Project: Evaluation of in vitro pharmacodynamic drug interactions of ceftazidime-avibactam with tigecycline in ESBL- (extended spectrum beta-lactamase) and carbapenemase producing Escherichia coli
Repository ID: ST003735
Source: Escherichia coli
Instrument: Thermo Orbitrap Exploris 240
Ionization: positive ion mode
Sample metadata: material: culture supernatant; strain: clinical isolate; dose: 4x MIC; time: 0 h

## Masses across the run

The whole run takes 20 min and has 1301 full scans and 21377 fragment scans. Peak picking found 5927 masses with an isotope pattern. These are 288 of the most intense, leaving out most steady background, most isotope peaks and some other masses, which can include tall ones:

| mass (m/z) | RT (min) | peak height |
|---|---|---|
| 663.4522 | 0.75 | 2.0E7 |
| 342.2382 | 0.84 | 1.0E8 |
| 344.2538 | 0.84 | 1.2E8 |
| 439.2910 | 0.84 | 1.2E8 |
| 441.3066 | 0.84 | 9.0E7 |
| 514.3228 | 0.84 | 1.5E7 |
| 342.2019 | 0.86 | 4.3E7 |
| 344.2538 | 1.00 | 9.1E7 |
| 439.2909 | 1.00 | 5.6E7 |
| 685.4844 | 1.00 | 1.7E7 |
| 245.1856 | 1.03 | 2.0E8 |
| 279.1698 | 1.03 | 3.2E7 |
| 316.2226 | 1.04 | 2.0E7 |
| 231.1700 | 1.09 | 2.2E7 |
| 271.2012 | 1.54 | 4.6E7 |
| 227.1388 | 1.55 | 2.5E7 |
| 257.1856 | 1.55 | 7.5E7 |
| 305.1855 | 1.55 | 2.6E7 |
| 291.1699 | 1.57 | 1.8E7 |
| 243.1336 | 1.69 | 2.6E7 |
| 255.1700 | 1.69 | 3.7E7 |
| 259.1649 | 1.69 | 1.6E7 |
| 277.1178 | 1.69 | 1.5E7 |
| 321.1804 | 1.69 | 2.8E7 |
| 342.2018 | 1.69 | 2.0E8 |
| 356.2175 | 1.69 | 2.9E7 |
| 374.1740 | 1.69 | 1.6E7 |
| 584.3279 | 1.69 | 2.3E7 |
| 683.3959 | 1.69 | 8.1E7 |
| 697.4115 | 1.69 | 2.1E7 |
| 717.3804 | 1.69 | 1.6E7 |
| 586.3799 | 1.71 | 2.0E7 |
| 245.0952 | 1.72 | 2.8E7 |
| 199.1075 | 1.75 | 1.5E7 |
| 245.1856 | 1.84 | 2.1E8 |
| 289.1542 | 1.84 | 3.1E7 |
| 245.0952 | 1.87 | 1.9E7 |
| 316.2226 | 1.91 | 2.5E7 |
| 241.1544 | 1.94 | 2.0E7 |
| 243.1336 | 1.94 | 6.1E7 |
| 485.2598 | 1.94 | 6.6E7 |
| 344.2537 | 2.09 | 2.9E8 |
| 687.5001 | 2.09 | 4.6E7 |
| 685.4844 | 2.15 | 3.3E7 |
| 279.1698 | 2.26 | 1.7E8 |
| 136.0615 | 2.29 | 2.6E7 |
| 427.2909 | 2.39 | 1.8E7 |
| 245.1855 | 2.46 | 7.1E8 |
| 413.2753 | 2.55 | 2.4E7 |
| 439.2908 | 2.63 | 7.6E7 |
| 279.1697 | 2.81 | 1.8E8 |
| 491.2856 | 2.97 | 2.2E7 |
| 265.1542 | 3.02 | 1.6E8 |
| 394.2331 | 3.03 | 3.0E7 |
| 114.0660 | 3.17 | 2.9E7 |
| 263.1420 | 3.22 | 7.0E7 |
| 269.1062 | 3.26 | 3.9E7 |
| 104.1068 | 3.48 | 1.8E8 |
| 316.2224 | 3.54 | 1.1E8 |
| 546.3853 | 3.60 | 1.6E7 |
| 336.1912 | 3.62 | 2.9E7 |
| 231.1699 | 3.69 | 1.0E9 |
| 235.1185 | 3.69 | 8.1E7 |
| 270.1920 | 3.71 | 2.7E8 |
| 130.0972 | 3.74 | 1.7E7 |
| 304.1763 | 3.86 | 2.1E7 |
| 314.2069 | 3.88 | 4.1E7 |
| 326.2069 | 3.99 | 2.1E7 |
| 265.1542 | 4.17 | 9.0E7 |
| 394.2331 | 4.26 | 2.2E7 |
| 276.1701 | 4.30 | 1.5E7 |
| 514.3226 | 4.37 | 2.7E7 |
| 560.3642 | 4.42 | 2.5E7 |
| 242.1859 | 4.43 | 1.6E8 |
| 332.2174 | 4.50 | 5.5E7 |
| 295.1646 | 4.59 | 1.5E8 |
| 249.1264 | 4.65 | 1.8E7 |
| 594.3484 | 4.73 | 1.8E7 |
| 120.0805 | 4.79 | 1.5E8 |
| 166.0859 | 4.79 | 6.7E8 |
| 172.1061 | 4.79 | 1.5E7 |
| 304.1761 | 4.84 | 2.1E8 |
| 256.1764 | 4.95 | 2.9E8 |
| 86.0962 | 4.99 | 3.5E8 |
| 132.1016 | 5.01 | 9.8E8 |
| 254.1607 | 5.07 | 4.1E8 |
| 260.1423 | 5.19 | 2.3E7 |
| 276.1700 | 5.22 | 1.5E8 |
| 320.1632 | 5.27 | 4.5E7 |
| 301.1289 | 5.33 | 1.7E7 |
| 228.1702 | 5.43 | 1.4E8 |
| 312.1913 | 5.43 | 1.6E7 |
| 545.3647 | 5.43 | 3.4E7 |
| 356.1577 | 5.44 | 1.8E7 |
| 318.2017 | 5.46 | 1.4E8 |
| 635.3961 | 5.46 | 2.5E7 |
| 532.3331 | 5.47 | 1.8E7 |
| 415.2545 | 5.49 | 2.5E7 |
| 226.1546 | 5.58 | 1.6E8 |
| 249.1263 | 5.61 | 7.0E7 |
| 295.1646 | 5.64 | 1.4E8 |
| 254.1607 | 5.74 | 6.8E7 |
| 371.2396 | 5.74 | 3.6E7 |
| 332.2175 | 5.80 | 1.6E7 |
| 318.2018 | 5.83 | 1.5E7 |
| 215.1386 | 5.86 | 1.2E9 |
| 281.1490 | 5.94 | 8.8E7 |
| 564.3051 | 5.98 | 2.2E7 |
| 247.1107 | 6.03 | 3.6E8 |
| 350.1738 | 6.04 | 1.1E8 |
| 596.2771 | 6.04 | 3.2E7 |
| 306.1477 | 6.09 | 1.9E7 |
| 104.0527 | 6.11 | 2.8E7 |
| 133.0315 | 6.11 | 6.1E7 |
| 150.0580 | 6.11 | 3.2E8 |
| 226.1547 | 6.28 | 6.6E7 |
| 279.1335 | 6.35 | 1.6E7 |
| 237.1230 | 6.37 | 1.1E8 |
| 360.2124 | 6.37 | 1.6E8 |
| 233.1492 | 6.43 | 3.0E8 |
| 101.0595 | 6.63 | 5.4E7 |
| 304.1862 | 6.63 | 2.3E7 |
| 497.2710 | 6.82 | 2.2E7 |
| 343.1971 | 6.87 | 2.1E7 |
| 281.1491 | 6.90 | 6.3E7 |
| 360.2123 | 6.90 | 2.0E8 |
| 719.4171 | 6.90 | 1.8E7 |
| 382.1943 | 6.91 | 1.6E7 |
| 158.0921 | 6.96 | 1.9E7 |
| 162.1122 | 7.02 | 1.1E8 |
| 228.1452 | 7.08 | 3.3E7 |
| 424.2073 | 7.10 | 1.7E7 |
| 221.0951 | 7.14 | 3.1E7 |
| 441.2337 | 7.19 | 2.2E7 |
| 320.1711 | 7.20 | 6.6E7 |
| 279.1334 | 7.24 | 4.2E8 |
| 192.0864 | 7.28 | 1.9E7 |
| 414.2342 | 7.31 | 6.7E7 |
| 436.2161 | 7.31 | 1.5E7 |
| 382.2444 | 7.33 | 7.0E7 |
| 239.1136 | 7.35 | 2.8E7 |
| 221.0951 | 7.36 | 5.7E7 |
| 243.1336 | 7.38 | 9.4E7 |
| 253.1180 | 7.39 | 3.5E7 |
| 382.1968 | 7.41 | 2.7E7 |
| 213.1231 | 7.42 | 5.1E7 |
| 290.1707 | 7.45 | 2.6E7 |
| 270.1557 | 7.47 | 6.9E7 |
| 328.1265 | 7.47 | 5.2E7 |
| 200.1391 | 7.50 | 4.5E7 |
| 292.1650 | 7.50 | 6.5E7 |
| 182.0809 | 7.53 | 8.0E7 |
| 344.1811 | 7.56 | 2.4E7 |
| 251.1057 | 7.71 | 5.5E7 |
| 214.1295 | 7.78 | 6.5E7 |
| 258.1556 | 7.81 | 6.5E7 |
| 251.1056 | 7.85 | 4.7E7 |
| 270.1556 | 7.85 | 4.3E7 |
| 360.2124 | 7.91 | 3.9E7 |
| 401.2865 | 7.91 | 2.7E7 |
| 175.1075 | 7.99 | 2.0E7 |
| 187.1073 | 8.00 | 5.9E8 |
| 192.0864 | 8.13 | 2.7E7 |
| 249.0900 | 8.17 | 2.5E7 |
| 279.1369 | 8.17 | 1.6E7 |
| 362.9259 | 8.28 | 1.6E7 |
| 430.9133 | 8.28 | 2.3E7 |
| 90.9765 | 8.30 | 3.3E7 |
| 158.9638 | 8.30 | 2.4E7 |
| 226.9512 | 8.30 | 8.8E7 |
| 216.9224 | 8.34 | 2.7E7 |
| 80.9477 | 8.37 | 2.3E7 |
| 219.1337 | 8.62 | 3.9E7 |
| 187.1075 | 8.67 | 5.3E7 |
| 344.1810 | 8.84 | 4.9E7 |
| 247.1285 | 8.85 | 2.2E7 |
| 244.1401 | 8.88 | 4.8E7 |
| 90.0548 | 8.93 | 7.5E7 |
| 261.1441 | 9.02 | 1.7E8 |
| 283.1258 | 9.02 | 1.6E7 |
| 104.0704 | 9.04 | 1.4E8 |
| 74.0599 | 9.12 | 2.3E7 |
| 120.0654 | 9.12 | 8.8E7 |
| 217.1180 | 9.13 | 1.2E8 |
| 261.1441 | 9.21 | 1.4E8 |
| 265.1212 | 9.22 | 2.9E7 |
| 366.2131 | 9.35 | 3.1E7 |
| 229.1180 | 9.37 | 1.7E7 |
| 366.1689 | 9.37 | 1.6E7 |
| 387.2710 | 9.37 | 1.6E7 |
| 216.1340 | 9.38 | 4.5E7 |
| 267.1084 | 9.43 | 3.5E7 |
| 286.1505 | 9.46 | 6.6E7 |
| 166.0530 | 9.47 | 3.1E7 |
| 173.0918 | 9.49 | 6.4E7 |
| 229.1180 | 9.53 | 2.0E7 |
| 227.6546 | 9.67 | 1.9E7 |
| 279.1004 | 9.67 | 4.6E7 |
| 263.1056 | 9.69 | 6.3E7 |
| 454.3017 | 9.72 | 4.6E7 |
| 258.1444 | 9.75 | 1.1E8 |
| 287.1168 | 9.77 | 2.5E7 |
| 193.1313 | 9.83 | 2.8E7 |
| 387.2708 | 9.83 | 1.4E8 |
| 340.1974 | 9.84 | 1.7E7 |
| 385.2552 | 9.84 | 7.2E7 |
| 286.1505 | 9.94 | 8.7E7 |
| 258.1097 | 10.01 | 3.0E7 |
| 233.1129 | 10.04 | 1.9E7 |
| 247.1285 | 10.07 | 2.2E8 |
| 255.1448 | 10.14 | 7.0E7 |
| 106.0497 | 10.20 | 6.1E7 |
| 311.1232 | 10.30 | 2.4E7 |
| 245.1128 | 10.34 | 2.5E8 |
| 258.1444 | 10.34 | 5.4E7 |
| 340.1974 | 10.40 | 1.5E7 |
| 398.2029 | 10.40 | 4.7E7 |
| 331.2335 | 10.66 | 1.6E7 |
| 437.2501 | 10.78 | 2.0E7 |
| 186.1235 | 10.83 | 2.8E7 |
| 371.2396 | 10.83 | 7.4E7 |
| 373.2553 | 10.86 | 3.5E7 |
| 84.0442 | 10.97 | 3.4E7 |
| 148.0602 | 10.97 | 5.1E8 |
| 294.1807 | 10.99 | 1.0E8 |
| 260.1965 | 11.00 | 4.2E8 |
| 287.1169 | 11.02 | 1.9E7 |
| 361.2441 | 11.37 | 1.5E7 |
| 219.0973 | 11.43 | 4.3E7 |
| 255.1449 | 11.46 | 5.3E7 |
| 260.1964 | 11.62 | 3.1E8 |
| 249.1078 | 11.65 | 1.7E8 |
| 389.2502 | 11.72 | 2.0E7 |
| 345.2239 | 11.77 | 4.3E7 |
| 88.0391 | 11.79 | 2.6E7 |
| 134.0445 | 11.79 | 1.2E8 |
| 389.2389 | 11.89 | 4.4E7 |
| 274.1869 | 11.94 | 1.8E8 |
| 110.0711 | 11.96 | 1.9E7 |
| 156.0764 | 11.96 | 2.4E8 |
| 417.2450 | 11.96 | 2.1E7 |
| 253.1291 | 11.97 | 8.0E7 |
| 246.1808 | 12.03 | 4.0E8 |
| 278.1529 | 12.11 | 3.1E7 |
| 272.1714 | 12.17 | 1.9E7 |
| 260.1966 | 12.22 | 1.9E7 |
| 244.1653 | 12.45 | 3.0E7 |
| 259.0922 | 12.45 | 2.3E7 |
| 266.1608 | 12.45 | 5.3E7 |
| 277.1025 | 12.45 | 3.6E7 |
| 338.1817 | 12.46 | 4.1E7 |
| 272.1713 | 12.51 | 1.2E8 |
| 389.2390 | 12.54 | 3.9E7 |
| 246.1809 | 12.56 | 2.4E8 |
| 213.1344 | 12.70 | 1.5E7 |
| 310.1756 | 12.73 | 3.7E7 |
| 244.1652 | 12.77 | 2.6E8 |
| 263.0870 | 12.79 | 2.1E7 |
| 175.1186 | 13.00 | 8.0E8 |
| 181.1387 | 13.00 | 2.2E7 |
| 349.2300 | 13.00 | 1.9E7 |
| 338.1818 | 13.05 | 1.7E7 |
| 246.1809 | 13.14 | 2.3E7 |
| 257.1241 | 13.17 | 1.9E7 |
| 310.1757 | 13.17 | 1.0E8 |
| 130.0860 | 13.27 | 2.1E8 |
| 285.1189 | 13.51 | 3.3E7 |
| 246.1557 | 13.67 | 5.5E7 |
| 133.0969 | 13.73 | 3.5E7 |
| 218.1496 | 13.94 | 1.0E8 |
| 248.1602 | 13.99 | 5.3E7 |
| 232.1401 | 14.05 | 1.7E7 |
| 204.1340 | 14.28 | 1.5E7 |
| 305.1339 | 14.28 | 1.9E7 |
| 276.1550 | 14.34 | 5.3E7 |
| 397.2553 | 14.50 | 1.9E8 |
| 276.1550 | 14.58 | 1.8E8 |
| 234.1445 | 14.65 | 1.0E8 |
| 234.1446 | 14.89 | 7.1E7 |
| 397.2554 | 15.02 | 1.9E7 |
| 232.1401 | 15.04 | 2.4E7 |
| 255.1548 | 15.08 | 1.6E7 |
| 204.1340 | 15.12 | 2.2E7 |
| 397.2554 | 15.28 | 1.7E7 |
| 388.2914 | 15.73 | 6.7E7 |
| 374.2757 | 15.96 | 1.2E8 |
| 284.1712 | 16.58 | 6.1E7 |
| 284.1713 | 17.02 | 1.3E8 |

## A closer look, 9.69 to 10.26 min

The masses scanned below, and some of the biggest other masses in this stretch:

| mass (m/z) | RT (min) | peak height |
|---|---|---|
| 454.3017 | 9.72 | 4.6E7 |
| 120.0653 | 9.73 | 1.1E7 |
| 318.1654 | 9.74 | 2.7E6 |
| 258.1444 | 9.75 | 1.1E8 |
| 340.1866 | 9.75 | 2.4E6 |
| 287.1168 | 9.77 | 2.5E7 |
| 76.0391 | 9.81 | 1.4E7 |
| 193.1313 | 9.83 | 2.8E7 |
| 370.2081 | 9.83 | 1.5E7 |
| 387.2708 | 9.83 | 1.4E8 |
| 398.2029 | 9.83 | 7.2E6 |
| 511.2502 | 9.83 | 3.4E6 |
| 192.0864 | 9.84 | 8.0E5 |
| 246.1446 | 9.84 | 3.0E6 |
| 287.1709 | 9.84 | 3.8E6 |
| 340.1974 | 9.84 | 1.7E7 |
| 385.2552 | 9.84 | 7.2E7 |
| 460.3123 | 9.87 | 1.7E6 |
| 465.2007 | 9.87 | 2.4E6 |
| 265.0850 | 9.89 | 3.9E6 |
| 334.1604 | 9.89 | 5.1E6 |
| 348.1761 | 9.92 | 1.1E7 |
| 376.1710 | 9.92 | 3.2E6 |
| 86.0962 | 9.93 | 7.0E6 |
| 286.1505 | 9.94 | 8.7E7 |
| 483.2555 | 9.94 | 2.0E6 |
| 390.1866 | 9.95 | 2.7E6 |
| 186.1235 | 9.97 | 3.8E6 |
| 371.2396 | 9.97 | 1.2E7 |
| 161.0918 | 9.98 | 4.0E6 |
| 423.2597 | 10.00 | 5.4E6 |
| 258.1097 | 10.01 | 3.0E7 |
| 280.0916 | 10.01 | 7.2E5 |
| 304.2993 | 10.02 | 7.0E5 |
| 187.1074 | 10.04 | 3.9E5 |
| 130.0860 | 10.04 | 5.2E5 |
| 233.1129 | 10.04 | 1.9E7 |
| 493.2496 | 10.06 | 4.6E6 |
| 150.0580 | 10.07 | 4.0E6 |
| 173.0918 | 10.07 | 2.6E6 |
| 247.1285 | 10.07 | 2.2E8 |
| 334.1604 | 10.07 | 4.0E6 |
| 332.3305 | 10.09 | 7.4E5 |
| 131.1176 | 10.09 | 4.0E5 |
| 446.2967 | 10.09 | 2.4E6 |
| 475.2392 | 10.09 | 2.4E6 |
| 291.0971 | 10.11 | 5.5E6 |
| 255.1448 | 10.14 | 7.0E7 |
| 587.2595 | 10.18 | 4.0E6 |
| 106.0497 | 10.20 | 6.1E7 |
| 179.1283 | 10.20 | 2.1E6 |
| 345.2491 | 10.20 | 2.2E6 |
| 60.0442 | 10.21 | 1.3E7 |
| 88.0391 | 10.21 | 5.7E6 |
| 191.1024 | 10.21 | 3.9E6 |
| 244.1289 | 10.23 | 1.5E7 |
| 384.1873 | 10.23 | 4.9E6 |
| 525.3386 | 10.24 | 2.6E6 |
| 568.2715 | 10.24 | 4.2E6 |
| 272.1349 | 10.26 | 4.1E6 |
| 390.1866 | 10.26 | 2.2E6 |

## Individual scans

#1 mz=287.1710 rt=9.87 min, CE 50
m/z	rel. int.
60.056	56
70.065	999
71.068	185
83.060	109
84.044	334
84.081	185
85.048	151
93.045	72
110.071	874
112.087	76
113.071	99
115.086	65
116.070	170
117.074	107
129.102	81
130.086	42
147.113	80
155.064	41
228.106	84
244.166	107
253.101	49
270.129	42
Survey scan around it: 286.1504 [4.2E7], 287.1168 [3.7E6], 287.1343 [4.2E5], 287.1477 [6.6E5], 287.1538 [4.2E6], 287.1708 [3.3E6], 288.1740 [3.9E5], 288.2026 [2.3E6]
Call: C12H23N4O4+; most likely C12H22N4O4 as [M+H]+. No structure assigned. Estimated probability 0.93.
Peak assignments: 70.065 C4H8N+; 83.060 C4H7N2+; 84.044 C4H6NO+; 84.081 C5H10N+; 93.045 C5H5N2+ loss of C7H18N2O4; 110.071 C5H8N3+ loss of C7H15NO4; 112.087 C5H10N3+ loss of C7H13NO4; 113.071 C5H9N2O+ loss of C7H14N2O3; 115.086 C5H11N2O+ loss of C7H12N2O3; 116.070 C5H10NO2+ loss of C7H13N3O2; 129.102 C6H13N2O+ loss of C6H10N2O3; 130.086 C6H12NO2+ loss of C6H11N3O2; 147.113 C6H15N2O2+ loss of C6H8N2O2; 244.166 C11H22N3O3+ loss of HNCO

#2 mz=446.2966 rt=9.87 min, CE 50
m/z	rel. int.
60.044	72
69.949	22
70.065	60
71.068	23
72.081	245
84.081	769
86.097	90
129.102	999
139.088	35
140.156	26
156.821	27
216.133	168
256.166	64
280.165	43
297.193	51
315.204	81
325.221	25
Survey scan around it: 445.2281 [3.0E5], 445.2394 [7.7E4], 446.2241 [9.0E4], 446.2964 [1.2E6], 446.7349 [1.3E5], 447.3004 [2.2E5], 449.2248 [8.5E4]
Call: C20H40N5O6+; most likely C20H39N5O6 as [M+H]+. No structure assigned. Estimated probability 0.99.
Peak assignments: 60.044 C2H6NO+; 70.065 C4H8N+; 72.081 C4H10N+; 84.081 C5H10N+; 86.097 C5H12N+; 129.102 C6H13N2O+; 216.133 C9H18N3O3+; 256.166 C12H22N3O3+ loss of C8H18N2O3; 297.193 C14H25N4O3+ loss of C6H15NO3

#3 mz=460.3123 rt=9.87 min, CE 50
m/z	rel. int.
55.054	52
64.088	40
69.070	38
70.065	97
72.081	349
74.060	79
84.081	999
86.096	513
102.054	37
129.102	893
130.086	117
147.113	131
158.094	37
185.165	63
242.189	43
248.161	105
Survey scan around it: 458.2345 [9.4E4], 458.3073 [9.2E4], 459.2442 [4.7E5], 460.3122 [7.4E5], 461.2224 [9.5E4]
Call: Composition C21H42N5O6+; not identified further. Estimated probability 1.00.
Peak assignments: 55.054 C4H7+; 70.065 C4H8N+; 72.081 C4H10N+; 74.060 C3H8NO+; 84.081 C5H10N+; 86.096 C5H12N+; 129.102 C6H13N2O+; 130.086 C6H12NO2+; 147.113 C6H15N2O2+; 185.165 C10H21N2O+; 242.189 C17H24N+; 248.161 C10H22N3O4+

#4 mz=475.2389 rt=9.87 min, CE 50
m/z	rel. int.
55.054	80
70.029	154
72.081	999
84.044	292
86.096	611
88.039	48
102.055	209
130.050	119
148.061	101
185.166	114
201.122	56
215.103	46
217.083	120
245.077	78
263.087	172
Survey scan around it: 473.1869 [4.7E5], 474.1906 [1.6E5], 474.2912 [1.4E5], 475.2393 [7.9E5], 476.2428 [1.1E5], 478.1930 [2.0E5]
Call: C20H35N4O9+; most likely C20H34N4O9 as [M+H]+. No structure assigned. Estimated probability 1.00.
Peak assignments: 55.054 C4H7+; 70.029 C3H4NO+; 72.081 C4H10N+; 84.044 C4H6NO+; 86.096 C5H12N+; 88.039 C3H6NO2+; 102.055 C4H8NO2+; 130.050 C5H8NO3+; 148.061 C5H10NO4+; 185.166 C10H21N2O+; 215.103 C9H15N2O4+; 245.077 C9H13N2O6+; 263.087 C9H15N2O7+

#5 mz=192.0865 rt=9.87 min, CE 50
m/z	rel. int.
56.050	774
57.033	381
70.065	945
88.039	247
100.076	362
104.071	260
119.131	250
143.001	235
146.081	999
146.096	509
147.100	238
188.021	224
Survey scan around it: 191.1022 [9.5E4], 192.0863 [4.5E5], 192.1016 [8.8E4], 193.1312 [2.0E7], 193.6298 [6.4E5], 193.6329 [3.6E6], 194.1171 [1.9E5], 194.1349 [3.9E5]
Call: C7H14NO5+; most likely C7H13NO5 as [M+H]+. No structure assigned. Estimated probability 0.95. Likely class: Carboxylic acids and derivatives.
Peak assignments: 56.050 C3H6N+ loss of C4H8O5; 57.033 C3H5O+ loss of C4H9NO4; 70.065 C4H8N+ loss of C3H6O5; 88.039 C3H6NO2+ loss of C4H8O3; 100.076 C5H10NO+ loss of C2H4O4; 104.071 C4H10NO2+ loss of C3H4O3; 146.081 C6H12NO3+ loss of CH2O2
Structure candidates for C7H13NO5 [M+H]+, most likely first: CC(NC(C(=O)O)C(C)O)C(=O)O: 0.29; CC(CO)NC(CC(=O)O)C(=O)O: 0.25; other: 0.46

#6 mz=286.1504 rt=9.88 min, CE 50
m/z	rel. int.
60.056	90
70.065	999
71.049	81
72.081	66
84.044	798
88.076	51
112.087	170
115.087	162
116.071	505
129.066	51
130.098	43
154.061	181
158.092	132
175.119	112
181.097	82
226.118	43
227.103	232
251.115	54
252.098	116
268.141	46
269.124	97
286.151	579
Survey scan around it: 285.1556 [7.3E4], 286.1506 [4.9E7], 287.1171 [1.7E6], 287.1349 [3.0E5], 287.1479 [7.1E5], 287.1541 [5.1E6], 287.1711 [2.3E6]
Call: C11H20N5O4+; most likely C11H19N5O4 as [M+H]+. No structure assigned. Estimated probability 0.93. Likely class: Carboxylic acids and derivatives.
Peak assignments: 70.065 C4H8N+; 71.049 C4H7O+; 72.081 C4H10N+; 84.044 C4H6NO+; 88.076 C4H10NO+ loss of C7H10N4O3; 112.087 C5H10N3+ loss of C6H10N2O4; 115.087 C5H11N2O+ loss of C6H9N3O3; 116.071 C5H10NO2+ loss of C6H10N4O2; 129.066 C5H9N2O2+ loss of C6H11N3O2; 130.098 C5H12N3O+ loss of C6H8N2O3; 154.061 C6H8N3O2+ loss of C5H12N2O2; 158.092 C6H12N3O2+ loss of C5H8N2O2; 175.119 C6H15N4O2+ loss of C5H5NO2; 181.097 C9H13N2O2+ loss of C2H7N3O2; 226.118 C10H16N3O3+ loss of CH4N2O; 227.103 C10H15N2O4+ loss of CH5N3; 269.124 C11H17N4O4+ loss of NH3; 286.151 precursor
Structure candidates for C11H19N5O4 [M+H]+, most likely first: NC(N)=NCCCC(NC(=O)C1CCC(=O)N1)C(=O)O: 0.17; other: 0.83

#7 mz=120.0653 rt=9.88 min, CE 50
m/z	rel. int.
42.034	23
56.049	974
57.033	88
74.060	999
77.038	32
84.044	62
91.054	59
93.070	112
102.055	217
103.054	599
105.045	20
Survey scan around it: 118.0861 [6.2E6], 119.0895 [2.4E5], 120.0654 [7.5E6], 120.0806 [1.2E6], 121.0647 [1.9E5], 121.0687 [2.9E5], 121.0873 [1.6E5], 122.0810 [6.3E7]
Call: [M+H]+, C4H9NO3, CC(O)C(N)C(=O)O, threonine [level 2].
Peak assignments: 56.049 C3H6N+ loss of CH2O2 + H2O; 57.033 C3H5O+ loss of CH5NO2; 74.060 C3H8NO+ loss of CH2O2; 84.044 C4H6NO+ loss of 2 H2O; 102.055 C4H8NO2+ loss of H2O

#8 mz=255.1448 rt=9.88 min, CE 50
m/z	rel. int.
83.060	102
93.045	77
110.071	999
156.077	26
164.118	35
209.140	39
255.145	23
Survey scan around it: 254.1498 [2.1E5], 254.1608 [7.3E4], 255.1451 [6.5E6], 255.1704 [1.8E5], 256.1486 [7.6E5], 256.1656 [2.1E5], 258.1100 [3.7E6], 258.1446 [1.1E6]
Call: Formula C11H18N4O3, ion [M+H]+. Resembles histidyl-dl-valine (CC(C)C(NC(=O)C(N)Cc1c[nH]cn1)C(=O)O) but not peak for peak; possibly an isomer. (Organic acids and derivatives / Carboxylic acids and derivatives).
Peak assignments: 83.060 C4H7N2+ loss of C7H12N2O3; 93.045 C5H5N2+ loss of C6H14N2O3; 110.071 C5H8N3+ loss of C6H11NO3; 156.077 C6H10N3O2+ loss of C5H9NO; 164.118 C9H14N3+ loss of C2H5NO3; 209.140 C10H17N4O+ loss of CH2O2; 255.145 precursor

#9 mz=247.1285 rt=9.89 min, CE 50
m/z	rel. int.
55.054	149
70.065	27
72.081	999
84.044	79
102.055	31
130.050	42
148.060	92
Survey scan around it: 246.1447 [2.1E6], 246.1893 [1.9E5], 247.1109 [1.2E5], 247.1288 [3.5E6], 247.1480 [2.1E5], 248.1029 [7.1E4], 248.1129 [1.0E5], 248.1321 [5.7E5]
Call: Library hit: Val-Glu; C10H18N2O5; [M+H]+; CC(C)C(N)C(=O)NC(CCC(=O)O)C(=O)O. Class: Carboxylic acids and derivatives.
Peak assignments: 55.054 C4H7+ loss of C6H12N2O5; 72.081 C4H10N+ valine immonium; 84.044 C4H6NO+ loss of C6H13NO4; 102.055 C4H8NO2+ loss of C6H11NO3; 130.050 C5H8NO3+ loss of C5H11NO2; 148.060 C5H10NO4+ (piece *NC(CCC(=O)O)C(=O)O)

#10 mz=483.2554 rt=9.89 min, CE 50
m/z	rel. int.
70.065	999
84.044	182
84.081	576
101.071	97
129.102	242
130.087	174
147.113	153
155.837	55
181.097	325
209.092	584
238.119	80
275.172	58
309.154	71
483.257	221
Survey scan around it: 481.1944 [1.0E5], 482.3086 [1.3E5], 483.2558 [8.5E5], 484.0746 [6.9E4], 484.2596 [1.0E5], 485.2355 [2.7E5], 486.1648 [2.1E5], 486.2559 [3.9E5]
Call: C21H35N6O7+; most likely C21H34N6O7 as [M+H]+. No structure assigned. Estimated probability 0.96. Likely class: Polypeptides.
Peak assignments: 70.065 C4H8N+; 84.044 C4H6NO+; 84.081 C5H10N+; 101.071 C4H9N2O+; 129.102 C6H13N2O+; 130.087 C6H12NO2+; 147.113 C6H15N2O2+; 181.097 C9H13N2O2+; 209.092 C10H13N2O3+; 238.119 C11H16N3O3+; 483.257 precursor
Structure candidates for C21H34N6O7 [M+H]+, most likely first: CC(NC(=O)CNC(=O)C1CCCN1C(=O)C1CCC(=O)N1)C(=O)NC(CCCCN)C(=O)O (in silico): 0.21; other: 0.79

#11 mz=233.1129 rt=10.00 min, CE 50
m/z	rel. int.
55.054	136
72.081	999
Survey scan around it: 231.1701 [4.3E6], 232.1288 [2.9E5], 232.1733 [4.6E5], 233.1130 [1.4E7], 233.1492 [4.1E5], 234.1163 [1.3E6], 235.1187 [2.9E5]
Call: C9H17N2O5+; most likely C9H16N2O5 as [M+H]+. No structure assigned. Estimated probability 1.00. Likely class: Carboxylic acids and derivatives.
Peak assignments: 55.054 C4H7+ loss of C5H10N2O5; 72.081 C4H10N+ loss of C5H7NO5
Structure candidates for C9H16N2O5 [M+H]+, most likely first: H-val-asp-oh, CC(C)C(N)C(=O)NC(CC(=O)O)C(=O)O: 0.46; other: 0.54

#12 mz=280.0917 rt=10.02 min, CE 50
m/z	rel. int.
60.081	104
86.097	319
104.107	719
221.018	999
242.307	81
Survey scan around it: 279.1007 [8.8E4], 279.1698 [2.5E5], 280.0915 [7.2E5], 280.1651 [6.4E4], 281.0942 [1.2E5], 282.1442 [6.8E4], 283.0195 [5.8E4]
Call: C8H20NO6P, seen as [M+Na]+; assigned to Glycero-3-phosphocholine, C[N+](C)(C)CCOP(=O)([O-])OCC(O)CO. Estimated probability 0.98. Likely class: Glycerophospholipids.
Peak assignments: 60.081 C3H10N+ protonated trimethylamine; 86.097 C5H12N+ loss of C3H8NaO6P; 104.107 C5H14NO+ choline; 221.018 C5H11NaO6P+ (piece *CCOP(=O)([O-])OCC(O)CO)
Structure candidates for C8H20NO6P [M+Na]+, most likely first: Glycero-3-phosphocholine, C[N+](C)(C)CCOP(=O)([O-])OCC(O)CO: 0.98; other: 0.02

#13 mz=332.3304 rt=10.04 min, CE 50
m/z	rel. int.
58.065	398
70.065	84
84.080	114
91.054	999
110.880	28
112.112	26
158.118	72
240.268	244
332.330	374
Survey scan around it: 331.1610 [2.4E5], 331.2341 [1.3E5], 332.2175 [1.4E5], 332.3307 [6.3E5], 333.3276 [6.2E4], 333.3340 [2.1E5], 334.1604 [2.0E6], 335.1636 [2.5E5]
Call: Composition C23H42N+; not identified further. Estimated probability 1.00. Likely class: Benzene and substituted derivatives.
Peak assignments: 58.065 C3H8N+; 70.065 C4H8N+; 84.080 C5H10N+; 91.054 C7H7+; 240.268 C16H34N+ loss of C7H8; 332.330 precursor

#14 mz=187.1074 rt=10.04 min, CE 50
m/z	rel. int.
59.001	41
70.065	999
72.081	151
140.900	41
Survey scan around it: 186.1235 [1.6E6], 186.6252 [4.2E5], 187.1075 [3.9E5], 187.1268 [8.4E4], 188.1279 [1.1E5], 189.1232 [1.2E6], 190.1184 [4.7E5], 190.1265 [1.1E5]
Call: Composition C8H15N2O3+; not identified further. Estimated probability 1.00. Likely class: Carboxylic acids and derivatives. Possibly formed in the source.
Peak assignments: 70.065 C4H8N+ loss of C4H7NO3; 72.081 C4H10N+ loss of C4H5NO3

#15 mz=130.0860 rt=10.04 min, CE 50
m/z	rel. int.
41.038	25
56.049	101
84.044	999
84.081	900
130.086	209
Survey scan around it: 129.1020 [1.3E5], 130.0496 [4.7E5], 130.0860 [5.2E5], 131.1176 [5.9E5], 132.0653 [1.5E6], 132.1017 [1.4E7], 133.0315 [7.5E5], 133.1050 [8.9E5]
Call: Composition C6H12NO2+; not identified further. Estimated probability 1.00. Likely class: Carboxylic acids and derivatives. Possibly formed in the source.
Peak assignments: 56.049 C3H6N+ loss of C3H6O2; 84.044 C4H6NO+ loss of C2H6O; 84.081 C5H10N+ loss of CH2O2; 130.086 precursor

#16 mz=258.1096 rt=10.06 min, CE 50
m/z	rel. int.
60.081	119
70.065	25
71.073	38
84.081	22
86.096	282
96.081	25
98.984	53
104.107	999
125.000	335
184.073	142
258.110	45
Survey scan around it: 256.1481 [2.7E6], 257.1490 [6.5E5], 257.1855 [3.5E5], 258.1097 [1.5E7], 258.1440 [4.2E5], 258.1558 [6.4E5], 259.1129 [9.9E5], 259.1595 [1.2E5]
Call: Comes out with scan 12, and the two masses fit one molecule, C8H20NO6P, as [M+Na]+ there and [M+H]+ here. Glycero-3-phosphocholine, C8H20NO6P, [M+H]+, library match (level 2). SMILES C[N+](C)(C)CCOP(=O)([O-])OCC(O)CO. Belongs to Lipids and lipid-like molecules > Glycerophospholipids.
Peak assignments: 60.081 C3H10N+ loss of C5H11O6P; 86.096 C5H12N+ loss of C3H9O6P; 98.984 H4O4P+ loss of C8H17NO2; 104.107 C5H14NO+ loss of C3H7O5P; 125.000 C2H6O4P+ loss of C6H15NO2; 184.073 C5H15NO4P+ loss of C3H6O2; 258.110 precursor

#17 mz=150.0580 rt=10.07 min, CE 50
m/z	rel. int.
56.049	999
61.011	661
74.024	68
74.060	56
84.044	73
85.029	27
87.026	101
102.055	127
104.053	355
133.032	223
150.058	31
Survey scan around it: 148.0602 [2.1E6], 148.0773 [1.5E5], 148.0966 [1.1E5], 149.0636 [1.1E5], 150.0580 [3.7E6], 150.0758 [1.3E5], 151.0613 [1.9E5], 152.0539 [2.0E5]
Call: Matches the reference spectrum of Methionine. Formula C5H11NO2S, ion [M+H]+, structure CSCCC(N)C(=O)O. Compound class: Organic acids and derivatives / Carboxylic acids and derivatives.
Peak assignments: 56.049 C3H6N+ loss of C2H6O2S; 61.011 C2H5S+ loss of C3H7NO2; 74.024 C2H4NO2+ loss of C3H8S; 74.060 C3H8NO+ loss of C2H4OS; 84.044 C4H6NO+; 85.029 C4H5O2+; 87.026 C4H7S+ loss of CH5NO2; 102.055 C4H8NO2+ loss of CH4S; 104.053 C4H10NS+ loss of CH2O2; 133.032 C5H9O2S+ loss of NH3; 150.058 precursor

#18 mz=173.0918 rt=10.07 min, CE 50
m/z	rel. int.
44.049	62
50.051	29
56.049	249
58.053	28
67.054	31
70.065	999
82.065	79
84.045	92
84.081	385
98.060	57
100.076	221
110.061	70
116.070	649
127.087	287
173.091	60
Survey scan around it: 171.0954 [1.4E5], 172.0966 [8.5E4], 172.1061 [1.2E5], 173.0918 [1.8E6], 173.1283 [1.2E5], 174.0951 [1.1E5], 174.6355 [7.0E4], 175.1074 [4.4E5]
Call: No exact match. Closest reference: Gly-Ile, CCC(C)C(NC(=O)CN)C(=O)O ([M+H]+ 189.1234), shifted by -16.0313 (-CH4). Ion C7H13N2O3+, neutral C7H12N2O3. The link is tentative.
Peak assignments: 56.049 C3H6N+ loss of C4H7NO3; 70.065 C4H8N+ loss of C3H5NO3; 84.045 C4H6NO+ loss of C3H7NO2; 84.081 C5H10N+ loss of C2H3NO3; 110.061 C6H8NO+ loss of CH5NO2; 116.070 C5H10NO2+ loss of C2H3NO; 127.087 C6H11N2O+ loss of CH2O2; 173.091 precursor

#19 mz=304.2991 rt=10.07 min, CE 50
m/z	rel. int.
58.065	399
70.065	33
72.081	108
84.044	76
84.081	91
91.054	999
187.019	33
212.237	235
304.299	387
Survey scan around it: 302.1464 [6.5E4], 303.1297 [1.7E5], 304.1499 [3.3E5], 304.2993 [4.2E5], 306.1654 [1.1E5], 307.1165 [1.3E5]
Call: [M]+ of C21H38N: Benzododecinium, CCCCCCCCCCCC[N+](C)(C)Cc1ccccc1, or an isomer much like it. Estimated probability 0.96. Likely class: Benzene and substituted derivatives.
Peak assignments: 58.065 C3H8N+; 72.081 C4H10N+; 84.081 C5H10N+; 91.054 C7H7+; 212.237 C14H30N+ loss of C7H8; 304.299 precursor

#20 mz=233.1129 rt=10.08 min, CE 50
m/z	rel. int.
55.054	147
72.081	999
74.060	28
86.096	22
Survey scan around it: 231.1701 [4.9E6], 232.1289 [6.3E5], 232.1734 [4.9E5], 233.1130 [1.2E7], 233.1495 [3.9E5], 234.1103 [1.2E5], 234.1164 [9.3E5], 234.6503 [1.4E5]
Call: C9H17N2O5+; most likely C9H16N2O5 as [M+H]+. No structure assigned. Estimated probability 1.00. Likely class: Carboxylic acids and derivatives.
Peak assignments: 55.054 C4H7+ loss of C5H10N2O5; 72.081 C4H10N+ loss of C5H7NO5
Structure candidates for C9H16N2O5 [M+H]+, most likely first: H-val-asp-oh, CC(C)C(N)C(=O)NC(CC(=O)O)C(=O)O: 0.46; other: 0.54

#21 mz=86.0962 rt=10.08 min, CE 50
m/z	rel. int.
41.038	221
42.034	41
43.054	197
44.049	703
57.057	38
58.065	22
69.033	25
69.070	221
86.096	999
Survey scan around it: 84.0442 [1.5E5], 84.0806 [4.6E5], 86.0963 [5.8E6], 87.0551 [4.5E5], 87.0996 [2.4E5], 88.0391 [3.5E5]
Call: Composition C5H12N+; not identified further. Possibly formed in the source. Estimated probability 1.00.
Peak assignments: 41.038 C3H5+ loss of C2H7N; 42.034 C2H4N+ loss of C3H8; 43.054 C3H7+ loss of C2H5N; 44.049 C2H6N+ loss of C3H6; 69.070 C5H9+ loss of NH3; 86.096 precursor

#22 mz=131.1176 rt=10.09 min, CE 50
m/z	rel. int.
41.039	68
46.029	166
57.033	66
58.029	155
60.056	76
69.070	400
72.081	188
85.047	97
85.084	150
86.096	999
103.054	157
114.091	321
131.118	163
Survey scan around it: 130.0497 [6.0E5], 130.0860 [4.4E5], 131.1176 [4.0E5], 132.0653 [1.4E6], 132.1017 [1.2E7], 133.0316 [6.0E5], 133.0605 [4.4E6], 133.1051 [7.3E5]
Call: C6H15N2O+; most likely C6H14N2O as [M+H]+. No structure assigned. Estimated probability 0.97. Likely class: Carboxylic acids and derivatives.
Peak assignments: 41.039 C3H5+ loss of C3H10N2O; 46.029 CH4NO+ loss of C5H11N; 57.033 C3H5O+ loss of C3H10N2; 58.029 C2H4NO+ loss of C4H11N; 69.070 C5H9+ loss of CH6N2O; 72.081 C4H10N+ loss of C2H5NO; 86.096 C5H12N+ loss of CH3NO; 114.091 C6H12NO+ loss of NH3; 131.118 precursor
Structure candidates for C6H14N2O [M+H]+, most likely first: N-(5-aminopentyl)formamide, NCCCCCNC=O: 0.45; other: 0.55

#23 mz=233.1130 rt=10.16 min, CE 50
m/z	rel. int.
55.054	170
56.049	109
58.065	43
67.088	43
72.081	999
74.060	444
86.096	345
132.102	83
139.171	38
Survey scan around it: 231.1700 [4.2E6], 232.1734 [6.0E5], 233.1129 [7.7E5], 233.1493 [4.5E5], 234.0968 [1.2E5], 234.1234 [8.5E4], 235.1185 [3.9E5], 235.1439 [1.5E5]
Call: C9H17N2O5+; most likely C9H16N2O5 as [M+H]+. No structure assigned. Estimated probability 0.98.
Peak assignments: 55.054 C4H7+ loss of C5H10N2O5; 56.049 C3H6N+ loss of C6H11NO5; 58.065 C3H8N+ loss of C6H9NO5; 72.081 C4H10N+ loss of C5H7NO5; 74.060 C3H8NO+ loss of C6H9NO4; 86.096 C5H12N+ loss of C4H5NO5; 132.102 C6H14NO2+ loss of C3H3NO3

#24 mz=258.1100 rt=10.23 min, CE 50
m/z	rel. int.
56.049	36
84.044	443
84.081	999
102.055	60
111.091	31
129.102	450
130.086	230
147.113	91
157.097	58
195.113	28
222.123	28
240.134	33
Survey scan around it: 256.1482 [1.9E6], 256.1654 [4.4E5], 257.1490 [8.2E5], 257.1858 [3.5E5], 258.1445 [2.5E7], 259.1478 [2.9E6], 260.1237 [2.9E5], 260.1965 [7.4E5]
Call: This mass peaks at the same time as that of scan 12, and the two masses fit one molecule, C8H20NO6P, as [M+Na]+ there and [M+H]+ here. The ion is then C8H21NO6P+.
Peak assignments: 84.044 C4H6NO+; 84.081 C5H10N+; 102.055 C4H8NO2+; 130.086 C6H12NO2+

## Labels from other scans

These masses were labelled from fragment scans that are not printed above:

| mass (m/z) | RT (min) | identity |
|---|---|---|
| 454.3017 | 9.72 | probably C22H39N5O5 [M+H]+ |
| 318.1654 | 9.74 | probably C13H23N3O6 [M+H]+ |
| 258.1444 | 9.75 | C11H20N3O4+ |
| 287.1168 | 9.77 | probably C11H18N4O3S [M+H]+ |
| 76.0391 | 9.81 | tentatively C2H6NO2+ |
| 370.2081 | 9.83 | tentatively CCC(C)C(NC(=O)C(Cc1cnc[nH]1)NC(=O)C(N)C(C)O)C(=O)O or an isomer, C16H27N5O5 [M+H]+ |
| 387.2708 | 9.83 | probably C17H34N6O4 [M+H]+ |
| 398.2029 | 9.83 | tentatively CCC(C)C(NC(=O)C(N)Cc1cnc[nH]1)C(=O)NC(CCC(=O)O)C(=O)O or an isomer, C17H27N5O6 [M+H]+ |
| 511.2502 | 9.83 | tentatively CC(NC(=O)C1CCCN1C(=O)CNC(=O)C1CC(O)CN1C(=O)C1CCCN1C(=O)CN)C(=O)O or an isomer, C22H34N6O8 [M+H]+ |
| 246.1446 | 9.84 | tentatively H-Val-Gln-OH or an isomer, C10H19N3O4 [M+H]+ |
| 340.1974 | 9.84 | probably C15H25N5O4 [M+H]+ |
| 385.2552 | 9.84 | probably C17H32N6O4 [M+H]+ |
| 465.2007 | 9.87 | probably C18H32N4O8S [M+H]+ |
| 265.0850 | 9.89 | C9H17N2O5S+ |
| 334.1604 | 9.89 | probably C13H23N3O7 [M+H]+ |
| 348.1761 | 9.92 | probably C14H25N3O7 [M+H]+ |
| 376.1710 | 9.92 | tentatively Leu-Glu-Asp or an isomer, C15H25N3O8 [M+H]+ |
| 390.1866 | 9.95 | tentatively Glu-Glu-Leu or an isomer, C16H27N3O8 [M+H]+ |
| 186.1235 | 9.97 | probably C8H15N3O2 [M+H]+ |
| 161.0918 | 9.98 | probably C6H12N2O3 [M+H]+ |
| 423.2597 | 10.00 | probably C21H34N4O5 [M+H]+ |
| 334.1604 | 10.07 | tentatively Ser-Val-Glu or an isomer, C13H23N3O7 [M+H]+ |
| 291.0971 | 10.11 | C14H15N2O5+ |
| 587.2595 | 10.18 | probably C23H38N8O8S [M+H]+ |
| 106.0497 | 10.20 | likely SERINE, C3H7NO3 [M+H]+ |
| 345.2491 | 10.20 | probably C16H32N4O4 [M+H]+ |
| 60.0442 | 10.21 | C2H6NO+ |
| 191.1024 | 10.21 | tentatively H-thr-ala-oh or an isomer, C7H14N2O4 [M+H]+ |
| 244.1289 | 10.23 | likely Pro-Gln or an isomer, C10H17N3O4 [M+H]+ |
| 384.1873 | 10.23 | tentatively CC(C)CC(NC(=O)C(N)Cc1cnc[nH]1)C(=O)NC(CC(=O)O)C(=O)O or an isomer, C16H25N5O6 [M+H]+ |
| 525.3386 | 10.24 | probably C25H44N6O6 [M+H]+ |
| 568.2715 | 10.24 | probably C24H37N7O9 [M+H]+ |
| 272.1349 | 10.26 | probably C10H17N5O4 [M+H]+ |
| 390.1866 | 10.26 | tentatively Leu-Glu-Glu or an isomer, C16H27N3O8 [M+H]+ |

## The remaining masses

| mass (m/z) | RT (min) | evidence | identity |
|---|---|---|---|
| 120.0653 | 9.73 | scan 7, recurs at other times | putatively threonine, C4H9NO3 [M+H]+ (perhaps background, or a peak's tail) |
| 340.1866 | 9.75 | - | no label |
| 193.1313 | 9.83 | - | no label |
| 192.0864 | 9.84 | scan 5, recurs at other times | probably C7H13NO5 [M+H]+ (perhaps background, or a peak's tail) |
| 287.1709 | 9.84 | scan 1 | probably C12H22N4O4 [M+H]+ |
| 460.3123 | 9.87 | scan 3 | C21H42N5O6+ |
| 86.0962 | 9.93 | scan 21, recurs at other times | C5H12N+ (perhaps background, or a peak's tail) |
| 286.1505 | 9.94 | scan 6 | probably C11H19N5O4 [M+H]+ |
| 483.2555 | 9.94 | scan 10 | probably C21H34N6O7 [M+H]+ |
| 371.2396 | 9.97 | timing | probably [2M+H]+ of the molecule that gives 186.1235 (C8H15N3O2) |
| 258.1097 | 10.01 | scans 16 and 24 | putatively Glycero-3-phosphocholine, C8H20NO6P [M+H]+ |
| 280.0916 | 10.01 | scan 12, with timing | probably [M+Na]+ of the molecule that gives 258.1097 (putatively Glycero-3-phosphocholine) |
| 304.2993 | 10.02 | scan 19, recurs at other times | Benzododecinium or an isomer, C21H38N [M]+, usually a lab contaminant (perhaps background, or a peak's tail) |
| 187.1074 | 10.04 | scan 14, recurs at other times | C8H15N2O3+ (perhaps background, or a peak's tail) |
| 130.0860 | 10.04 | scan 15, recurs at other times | C6H12NO2+ (perhaps background, or a peak's tail) |
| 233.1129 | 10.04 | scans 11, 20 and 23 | probably C9H16N2O5 [M+H]+ |
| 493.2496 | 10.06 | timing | probably [2M+H]+ of the molecule that gives 247.1285 (putatively Val-Glu) |
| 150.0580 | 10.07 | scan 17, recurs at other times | putatively Methionine, C5H11NO2S [M+H]+ (perhaps background, or a peak's tail) |
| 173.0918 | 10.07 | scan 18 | probably C7H12N2O3 [M+H]+ |
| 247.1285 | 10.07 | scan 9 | putatively Val-Glu, C10H18N2O5 [M+H]+ |
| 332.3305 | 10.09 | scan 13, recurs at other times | C23H42N+ (perhaps background, or a peak's tail) |
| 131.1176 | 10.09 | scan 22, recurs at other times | probably C6H14N2O [M+H]+ (perhaps background, or a peak's tail) |
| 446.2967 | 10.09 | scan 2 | probably C20H39N5O6 [M+H]+ |
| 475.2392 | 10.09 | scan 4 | probably C20H34N4O9 [M+H]+ |
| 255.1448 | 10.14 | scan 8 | tentatively histidyl-dl-valine or an isomer, C11H18N4O3 [M+H]+ |
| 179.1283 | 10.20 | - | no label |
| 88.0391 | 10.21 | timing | probably [M+H-H2O]+ of the molecule that gives 106.0497 (likely SERINE) |

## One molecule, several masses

- At 9.97 min, 2 masses probably come from one molecule, C8H15N3O2: 186.1235 [M+H]+ and 371.2396 [2M+H]+.
- At 10.01 min, 2 masses probably come from one molecule, putatively Glycero-3-phosphocholine (C8H20NO6P): 258.1097 [M+H]+ and 280.0916 [M+Na]+.
- At 10.07 min, 2 masses probably come from one molecule, putatively Val-Glu (C10H18N2O5): 247.1285 [M+H]+ and 493.2496 [2M+H]+.
- At 10.20 min, 2 masses probably come from one molecule, likely SERINE (C3H7NO3): 106.0497 [M+H]+ and 88.0391 [M+H-H2O]+.